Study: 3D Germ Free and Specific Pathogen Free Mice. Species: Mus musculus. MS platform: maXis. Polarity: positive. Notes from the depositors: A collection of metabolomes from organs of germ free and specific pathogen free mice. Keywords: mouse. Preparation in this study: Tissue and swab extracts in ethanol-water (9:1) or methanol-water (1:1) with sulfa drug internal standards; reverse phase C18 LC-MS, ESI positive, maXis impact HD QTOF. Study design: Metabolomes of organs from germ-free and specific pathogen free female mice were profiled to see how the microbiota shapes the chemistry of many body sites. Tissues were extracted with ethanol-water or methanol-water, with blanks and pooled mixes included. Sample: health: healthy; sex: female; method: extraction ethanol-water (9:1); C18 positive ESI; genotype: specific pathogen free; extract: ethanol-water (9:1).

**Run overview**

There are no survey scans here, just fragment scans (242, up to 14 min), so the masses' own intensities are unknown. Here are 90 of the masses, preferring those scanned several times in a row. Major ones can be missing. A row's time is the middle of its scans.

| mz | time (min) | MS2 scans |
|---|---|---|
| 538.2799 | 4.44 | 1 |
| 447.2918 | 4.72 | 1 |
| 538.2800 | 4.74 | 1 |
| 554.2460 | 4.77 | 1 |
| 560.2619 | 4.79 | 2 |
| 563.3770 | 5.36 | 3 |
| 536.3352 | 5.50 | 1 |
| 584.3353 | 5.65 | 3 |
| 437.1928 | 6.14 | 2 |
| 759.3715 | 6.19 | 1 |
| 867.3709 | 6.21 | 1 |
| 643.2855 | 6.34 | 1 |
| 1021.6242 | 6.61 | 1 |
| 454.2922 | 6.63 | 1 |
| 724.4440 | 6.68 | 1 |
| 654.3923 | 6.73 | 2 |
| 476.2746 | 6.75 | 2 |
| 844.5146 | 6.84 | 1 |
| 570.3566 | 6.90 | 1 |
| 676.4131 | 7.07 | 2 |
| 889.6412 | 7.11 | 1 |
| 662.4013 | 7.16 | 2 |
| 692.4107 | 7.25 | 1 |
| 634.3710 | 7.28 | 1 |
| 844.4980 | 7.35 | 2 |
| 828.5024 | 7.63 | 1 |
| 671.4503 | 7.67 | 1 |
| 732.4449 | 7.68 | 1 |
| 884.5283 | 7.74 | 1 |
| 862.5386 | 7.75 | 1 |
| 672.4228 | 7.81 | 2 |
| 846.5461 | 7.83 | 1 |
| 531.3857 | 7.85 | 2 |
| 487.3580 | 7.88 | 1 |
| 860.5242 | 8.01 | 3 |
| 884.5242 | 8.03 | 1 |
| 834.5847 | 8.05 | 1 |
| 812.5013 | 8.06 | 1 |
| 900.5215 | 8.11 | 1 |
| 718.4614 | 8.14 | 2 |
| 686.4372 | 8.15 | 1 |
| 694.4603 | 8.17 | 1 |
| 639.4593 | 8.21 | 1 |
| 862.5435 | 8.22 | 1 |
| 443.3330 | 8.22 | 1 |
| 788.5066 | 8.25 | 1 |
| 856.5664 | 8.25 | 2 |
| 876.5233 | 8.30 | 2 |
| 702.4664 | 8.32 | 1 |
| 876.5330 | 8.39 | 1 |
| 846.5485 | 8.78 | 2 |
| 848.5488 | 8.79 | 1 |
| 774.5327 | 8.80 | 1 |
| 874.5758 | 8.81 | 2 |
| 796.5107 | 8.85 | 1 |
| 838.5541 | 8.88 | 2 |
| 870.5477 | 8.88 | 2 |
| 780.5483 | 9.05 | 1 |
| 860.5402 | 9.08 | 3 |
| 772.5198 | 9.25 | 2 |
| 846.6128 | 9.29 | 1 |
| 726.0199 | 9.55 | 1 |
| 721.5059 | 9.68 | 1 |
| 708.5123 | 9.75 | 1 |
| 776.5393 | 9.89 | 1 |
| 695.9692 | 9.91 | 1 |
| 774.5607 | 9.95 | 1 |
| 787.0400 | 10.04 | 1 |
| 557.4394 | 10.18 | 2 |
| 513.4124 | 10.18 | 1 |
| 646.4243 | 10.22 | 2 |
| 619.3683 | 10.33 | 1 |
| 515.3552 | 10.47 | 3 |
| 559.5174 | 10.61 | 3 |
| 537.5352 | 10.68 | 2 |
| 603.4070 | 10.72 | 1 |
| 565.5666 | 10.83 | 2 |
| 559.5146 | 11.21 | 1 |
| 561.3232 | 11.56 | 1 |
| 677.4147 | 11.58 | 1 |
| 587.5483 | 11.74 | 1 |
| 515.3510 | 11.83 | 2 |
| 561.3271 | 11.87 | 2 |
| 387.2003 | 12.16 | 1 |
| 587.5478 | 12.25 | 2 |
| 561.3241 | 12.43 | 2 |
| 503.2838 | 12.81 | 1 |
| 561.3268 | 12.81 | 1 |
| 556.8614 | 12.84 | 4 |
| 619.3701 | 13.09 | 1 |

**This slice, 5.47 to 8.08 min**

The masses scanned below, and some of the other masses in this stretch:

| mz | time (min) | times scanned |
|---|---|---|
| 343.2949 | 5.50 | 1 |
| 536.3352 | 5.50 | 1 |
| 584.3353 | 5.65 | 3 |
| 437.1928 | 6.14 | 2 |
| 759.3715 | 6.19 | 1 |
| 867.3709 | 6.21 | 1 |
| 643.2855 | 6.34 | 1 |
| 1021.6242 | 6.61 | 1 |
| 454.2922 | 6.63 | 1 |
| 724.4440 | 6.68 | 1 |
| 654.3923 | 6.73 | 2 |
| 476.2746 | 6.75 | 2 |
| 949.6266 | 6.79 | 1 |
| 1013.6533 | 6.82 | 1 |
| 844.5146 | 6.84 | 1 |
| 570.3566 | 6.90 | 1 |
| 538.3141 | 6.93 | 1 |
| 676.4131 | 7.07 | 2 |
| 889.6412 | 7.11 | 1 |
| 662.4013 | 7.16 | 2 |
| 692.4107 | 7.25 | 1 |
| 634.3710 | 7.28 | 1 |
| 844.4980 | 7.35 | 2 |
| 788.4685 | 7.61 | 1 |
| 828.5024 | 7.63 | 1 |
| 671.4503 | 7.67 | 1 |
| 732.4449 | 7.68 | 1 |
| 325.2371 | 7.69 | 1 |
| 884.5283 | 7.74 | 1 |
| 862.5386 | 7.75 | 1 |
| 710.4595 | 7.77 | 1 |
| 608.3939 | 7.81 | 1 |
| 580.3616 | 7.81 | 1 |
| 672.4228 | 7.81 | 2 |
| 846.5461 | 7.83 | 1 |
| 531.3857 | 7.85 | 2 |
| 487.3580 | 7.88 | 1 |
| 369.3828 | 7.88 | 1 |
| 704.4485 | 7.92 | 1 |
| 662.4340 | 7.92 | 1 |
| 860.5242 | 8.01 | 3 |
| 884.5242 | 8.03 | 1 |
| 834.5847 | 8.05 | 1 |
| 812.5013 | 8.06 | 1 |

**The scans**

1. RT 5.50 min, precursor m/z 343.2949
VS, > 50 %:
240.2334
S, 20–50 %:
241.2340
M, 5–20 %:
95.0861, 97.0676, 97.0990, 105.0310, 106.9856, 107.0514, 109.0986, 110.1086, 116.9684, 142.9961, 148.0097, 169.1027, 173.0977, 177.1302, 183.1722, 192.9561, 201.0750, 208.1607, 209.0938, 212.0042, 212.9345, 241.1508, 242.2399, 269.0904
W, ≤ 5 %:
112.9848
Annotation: Ion formula C19H39N2O3+; adduct and structure open.
Peaks:
  m/z 95.0861 C7H11+
  m/z 240.2334 C15H30NO+

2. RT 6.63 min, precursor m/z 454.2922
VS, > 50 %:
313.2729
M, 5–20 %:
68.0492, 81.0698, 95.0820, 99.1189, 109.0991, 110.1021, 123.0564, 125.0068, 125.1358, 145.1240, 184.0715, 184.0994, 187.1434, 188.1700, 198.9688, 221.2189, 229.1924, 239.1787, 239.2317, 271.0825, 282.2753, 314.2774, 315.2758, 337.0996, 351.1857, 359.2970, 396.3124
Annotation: Ion formula C21H45NO7P+; adduct and structure open.
Peaks:
  m/z 68.0492 C4H6N+
  m/z 81.0698 C6H9+
  m/z 239.1787 C18H23+
  m/z 313.2729 C19H37O3+

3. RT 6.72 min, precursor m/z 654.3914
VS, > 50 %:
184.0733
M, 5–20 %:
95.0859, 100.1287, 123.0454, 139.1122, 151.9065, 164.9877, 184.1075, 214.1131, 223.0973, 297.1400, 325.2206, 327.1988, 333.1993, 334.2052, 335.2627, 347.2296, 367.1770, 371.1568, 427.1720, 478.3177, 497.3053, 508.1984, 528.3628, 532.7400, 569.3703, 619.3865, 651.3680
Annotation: Small ions: 139.1122 C9H15O+, 95.0859 C7H11+.

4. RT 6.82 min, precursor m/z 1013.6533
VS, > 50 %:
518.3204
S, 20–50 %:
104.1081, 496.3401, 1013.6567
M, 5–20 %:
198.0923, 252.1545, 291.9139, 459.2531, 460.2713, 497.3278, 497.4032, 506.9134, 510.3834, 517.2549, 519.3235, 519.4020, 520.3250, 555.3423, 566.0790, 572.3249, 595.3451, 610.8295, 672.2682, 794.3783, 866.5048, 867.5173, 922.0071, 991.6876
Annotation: Ion formula C48H100N2NaO14P2+; adduct and structure open. Another ion of the same compound would help confirm this.
Peaks:
  m/z 198.0923 C13H12NO+
  m/z 867.5173 C41H82NaO13P2+
  m/z 1013.6567 precursor

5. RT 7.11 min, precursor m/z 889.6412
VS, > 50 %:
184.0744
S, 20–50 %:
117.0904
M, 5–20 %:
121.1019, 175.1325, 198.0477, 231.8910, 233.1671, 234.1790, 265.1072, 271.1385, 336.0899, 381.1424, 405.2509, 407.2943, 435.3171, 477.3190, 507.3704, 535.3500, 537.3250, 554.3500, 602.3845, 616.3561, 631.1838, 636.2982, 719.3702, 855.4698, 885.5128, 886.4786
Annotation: Small ions: 121.1019 C9H13+.

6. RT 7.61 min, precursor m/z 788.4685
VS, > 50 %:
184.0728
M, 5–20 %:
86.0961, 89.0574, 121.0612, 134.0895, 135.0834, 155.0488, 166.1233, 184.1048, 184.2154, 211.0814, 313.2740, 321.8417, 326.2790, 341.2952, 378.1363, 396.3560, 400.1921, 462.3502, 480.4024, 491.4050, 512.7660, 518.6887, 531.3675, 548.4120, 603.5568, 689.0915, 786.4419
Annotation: Small ions: 166.1233 C10H16NO+, 86.0961 C5H12N+.

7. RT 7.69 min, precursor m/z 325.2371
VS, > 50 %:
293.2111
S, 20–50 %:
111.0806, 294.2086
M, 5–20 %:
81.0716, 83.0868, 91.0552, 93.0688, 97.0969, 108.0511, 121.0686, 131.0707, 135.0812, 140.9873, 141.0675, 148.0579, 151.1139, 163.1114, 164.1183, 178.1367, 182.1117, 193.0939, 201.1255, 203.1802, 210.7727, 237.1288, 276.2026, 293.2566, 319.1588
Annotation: Ion formula probably C19H33O4+.
Peaks:
  m/z 91.0552 C7H7+
  m/z 111.0806 C7H11O+
  m/z 131.0707 C6H11O3+
  m/z 135.0812 C9H11O+
  m/z 163.1114 C11H15O+
  m/z 203.1802 C15H23+
  m/z 293.2111 C18H29O3+ loss of CH4O

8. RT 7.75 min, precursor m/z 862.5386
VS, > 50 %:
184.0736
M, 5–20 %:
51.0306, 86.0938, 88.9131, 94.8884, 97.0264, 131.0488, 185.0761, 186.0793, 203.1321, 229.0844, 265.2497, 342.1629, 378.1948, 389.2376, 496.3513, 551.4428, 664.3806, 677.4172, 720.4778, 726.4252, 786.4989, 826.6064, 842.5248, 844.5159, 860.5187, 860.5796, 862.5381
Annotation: Ion formula probably C49H78NNaO8P+. Another ion of the same compound would help confirm this.
Peaks:
  m/z 97.0264 C3H6NaO2+
  m/z 131.0488 C9H7O+
  m/z 265.2497 C16H34NaO+
  m/z 496.3513 C26H52NNaO4P+
  m/z 862.5381 precursor

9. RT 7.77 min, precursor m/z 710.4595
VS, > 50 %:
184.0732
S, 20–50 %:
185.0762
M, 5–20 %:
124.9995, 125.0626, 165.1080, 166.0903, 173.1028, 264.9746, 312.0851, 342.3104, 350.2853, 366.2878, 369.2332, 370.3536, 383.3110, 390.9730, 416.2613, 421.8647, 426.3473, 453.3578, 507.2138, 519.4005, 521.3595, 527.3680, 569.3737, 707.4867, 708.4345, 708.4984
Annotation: Small ions: 173.1028 C6H13N4O2+.

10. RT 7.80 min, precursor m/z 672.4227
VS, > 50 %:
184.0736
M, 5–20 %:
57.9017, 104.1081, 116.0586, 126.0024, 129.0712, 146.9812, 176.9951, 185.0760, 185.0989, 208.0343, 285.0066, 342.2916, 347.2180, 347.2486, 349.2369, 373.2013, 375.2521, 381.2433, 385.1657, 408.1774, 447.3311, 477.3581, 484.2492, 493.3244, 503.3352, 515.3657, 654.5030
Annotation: Ion formula probably C35H63NO9P+.
Peaks:
  m/z 126.0024 CH4NO6+
  m/z 176.9951 C5H6O5P+
  m/z 349.2369 C21H33O4+
  m/z 375.2521 C23H35O4+
  m/z 381.2433 C21H36NO3P+•
  m/z 385.1657 C18H28NO6P+•
  m/z 408.1774 C17H31NO8P+
  m/z 477.3581 C29H49O5+
  m/z 515.3657 C32H52O3P+

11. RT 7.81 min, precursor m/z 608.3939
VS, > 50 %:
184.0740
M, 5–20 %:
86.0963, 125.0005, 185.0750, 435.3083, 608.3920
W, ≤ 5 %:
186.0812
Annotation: A weak lead: PC 22:1;O, C30H58NO9P, [M+H]+.
Peaks:
  m/z 86.0963 C5H12N+
  m/z 125.0005 C2H6O4P+
  m/z 608.3920 precursor

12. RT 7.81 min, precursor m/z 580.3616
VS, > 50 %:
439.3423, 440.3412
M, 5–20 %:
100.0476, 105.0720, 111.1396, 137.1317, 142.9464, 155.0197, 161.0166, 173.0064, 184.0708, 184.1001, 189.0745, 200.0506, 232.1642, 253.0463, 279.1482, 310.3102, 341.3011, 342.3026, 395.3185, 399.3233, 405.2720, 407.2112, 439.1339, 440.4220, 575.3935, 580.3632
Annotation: Ion formula probably C28H55NO9P+. This scan alone may not settle the call.
Peaks:
  m/z 137.1317 C10H17+
  m/z 253.0463 C8H14O7P+
  m/z 310.3102 C20H40NO+
  m/z 399.3233 C27H43O2+
  m/z 439.3423 C26H47O5+
  m/z 580.3632 precursor

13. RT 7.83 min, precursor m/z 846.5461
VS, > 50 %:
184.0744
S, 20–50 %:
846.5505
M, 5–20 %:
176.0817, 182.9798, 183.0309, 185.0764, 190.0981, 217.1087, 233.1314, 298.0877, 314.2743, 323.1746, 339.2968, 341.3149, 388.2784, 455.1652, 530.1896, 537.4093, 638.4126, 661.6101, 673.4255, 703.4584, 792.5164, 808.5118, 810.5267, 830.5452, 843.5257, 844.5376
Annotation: Likely formula C44H80NO12P ([M+H]+, ion C44H81NO12P+).
Peaks:
  m/z 298.0877 C20H12NO2+
  m/z 537.4093 C32H58O4P+
  m/z 661.6101 C43H81O4+
  m/z 673.4255 C32H66O12P+
  m/z 792.5164 C44H75NO9P+ loss of 3 H2O
  m/z 810.5267 C44H77NO10P+ loss of 2 H2O
  m/z 846.5505 precursor
Ranked candidates for C44H80NO12P [M+H]+:
  CCCCCCCCCCCCCCCC(=O)OCC(COP(=O)([O-])OCC[N+](C)(C)C)OC(=O)CCCC=CCC1C2CC(OO2)C1C=CC(CCCCC)OO, p=0.06
  CCC=CCC(O)C=CC1OC(O)CC(O)C1CC=CCCCC(=O)OC(COC(=O)CCCCCCCCCCCCCCC)COP(=O)([O-])OCC[N+](C)(C)C, p=0.05
  CCCCCCC=CCCCCCCCC(=O)OC(COC(=O)CCCCC(=O)CC1C(O)CC(O)C1C=CC(O)CCCCC)COP(=O)([O-])OCC[N+](C)(C)C, p=0.04
  CCCCCCC=CCCCCCCCC(=O)OCC(COP(=O)([O-])OCC[N+](C)(C)C)OC(=O)CCCCC(=O)CC1C(O)CC(O)C1C=CC(O)CCCCC, p=0.03
  CCCCCCC=CCCCCCCCC(=O)OC(COC(=O)CCCC=CCC1C(O)CC(O)OC1C=CC(O)CCCCC)COP(=O)([O-])OCC[N+](C)(C)C, p=0.03
  none of these, p=0.79

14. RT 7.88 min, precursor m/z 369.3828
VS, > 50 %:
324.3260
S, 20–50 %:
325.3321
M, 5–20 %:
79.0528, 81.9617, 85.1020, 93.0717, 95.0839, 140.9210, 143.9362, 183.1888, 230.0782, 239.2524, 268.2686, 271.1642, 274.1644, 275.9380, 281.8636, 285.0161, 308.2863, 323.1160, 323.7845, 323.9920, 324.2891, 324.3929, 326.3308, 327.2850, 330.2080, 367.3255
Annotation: Ion formula probably C23H49N2O+.

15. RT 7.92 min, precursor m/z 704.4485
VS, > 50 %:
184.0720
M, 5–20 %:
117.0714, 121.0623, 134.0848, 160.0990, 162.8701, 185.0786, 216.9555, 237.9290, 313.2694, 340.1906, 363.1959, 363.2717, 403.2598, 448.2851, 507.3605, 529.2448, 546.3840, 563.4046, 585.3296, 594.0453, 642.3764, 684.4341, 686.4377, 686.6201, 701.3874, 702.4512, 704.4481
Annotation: Ion formula probably C36H67NO10P+.
Peaks:
  m/z 340.1906 C21H26NO3+
  m/z 363.1959 C24H27O3+
  m/z 403.2598 C21H40O5P+
  m/z 507.3605 C30H52O4P+
  m/z 563.4046 C30H60O7P+
  m/z 642.3764 C33H57NO9P+
  m/z 686.4377 C36H65NO9P+ loss of H2O
  m/z 704.4481 precursor

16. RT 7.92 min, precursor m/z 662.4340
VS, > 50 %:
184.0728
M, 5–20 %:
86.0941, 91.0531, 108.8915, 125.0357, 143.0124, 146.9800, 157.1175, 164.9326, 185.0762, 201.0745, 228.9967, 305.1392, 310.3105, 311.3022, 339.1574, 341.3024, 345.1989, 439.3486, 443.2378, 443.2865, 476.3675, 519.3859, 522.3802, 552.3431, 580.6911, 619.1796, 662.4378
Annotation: A weak lead: PS O-28:2, C34H64NO9P, [M+H]+. This scan alone may not settle the call.
Peaks:
  m/z 125.0357 C3H10O3P+
  m/z 305.1392 C17H21O5+
  m/z 310.3105 C20H40NO+
  m/z 443.2378 C19H40O9P+
  m/z 522.3802 C30H52NO6+
  m/z 662.4378 precursor

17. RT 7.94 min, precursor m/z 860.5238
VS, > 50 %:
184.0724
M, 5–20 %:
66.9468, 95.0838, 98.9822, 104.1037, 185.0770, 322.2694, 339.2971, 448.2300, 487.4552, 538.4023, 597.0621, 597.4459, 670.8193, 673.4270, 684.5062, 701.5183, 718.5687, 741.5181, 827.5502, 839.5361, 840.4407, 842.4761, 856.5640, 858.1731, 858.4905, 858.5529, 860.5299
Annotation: Ion formula probably C44H79NO13P+. This scan alone may not settle the call.
Peaks:
  m/z 448.2300 C17H39NO10P+
  m/z 538.4023 C31H57NO4P+
  m/z 597.4459 C31H66O8P+
  m/z 673.4270 C32H66O12P+
  m/z 684.5062 C38H70NO9+
  m/z 701.5183 C39H73O10+
  m/z 860.5299 precursor

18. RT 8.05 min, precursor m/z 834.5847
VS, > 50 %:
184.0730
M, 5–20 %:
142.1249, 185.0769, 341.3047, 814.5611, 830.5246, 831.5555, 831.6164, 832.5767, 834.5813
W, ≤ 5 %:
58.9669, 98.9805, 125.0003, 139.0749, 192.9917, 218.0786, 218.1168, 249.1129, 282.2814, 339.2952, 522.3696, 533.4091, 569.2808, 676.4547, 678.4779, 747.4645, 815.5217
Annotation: Ion formula probably C44H85NO11P+.
Peaks:
  m/z 125.0003 C2H6O4P+
  m/z 139.0749 C8H11O2+
  m/z 218.0786 C5H17NO6P+
  m/z 218.1168 C13H16NO2+
  m/z 249.1129 C14H17O4+
  m/z 341.3047 C21H41O3+
  m/z 676.4547 C35H67NO9P+

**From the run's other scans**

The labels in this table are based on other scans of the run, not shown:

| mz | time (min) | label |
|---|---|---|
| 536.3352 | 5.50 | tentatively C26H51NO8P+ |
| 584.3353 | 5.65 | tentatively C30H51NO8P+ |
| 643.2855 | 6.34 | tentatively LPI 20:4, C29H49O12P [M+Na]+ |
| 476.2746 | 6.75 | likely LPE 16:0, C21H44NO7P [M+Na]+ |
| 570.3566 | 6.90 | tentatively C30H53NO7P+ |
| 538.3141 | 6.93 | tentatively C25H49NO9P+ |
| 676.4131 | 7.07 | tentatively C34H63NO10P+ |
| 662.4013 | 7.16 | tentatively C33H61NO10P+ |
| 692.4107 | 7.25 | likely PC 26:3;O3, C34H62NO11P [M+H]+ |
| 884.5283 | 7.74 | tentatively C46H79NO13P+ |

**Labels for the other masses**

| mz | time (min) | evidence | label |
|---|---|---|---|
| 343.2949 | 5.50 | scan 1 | C19H39N2O3+ |
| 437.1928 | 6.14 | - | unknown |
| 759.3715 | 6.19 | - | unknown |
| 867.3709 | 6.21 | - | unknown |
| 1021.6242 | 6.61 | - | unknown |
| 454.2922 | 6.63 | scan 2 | C21H45NO7P+ |
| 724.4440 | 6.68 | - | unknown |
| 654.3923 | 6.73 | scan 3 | unknown |
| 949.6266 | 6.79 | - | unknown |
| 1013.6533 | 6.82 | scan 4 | probably C48H100N2NaO14P2+ |
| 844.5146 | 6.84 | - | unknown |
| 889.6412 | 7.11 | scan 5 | unknown |
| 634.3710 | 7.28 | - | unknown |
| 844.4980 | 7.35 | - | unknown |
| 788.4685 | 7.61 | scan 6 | unknown |
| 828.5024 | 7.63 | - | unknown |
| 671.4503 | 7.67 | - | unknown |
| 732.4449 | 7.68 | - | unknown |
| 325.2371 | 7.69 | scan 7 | tentatively C19H33O4+ |
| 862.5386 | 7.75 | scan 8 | tentatively C49H78NNaO8P+ |
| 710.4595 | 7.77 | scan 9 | unknown |
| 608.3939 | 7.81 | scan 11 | tentatively PC 22:1;O, C30H58NO9P [M+H]+ |
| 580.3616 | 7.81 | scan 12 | tentatively C28H55NO9P+ |
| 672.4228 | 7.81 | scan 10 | tentatively C35H63NO9P+ |
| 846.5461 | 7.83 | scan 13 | probably C44H80NO12P [M+H]+ |
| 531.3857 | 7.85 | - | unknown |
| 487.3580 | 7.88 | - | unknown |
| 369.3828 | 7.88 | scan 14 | tentatively C23H49N2O+ |
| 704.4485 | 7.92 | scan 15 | tentatively C36H67NO10P+ |
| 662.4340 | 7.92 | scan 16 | tentatively PS O-28:2, C34H64NO9P [M+H]+ |
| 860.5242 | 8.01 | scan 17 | tentatively C44H79NO13P+ |
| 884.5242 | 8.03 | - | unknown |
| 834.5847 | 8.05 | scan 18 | tentatively C44H85NO11P+ |
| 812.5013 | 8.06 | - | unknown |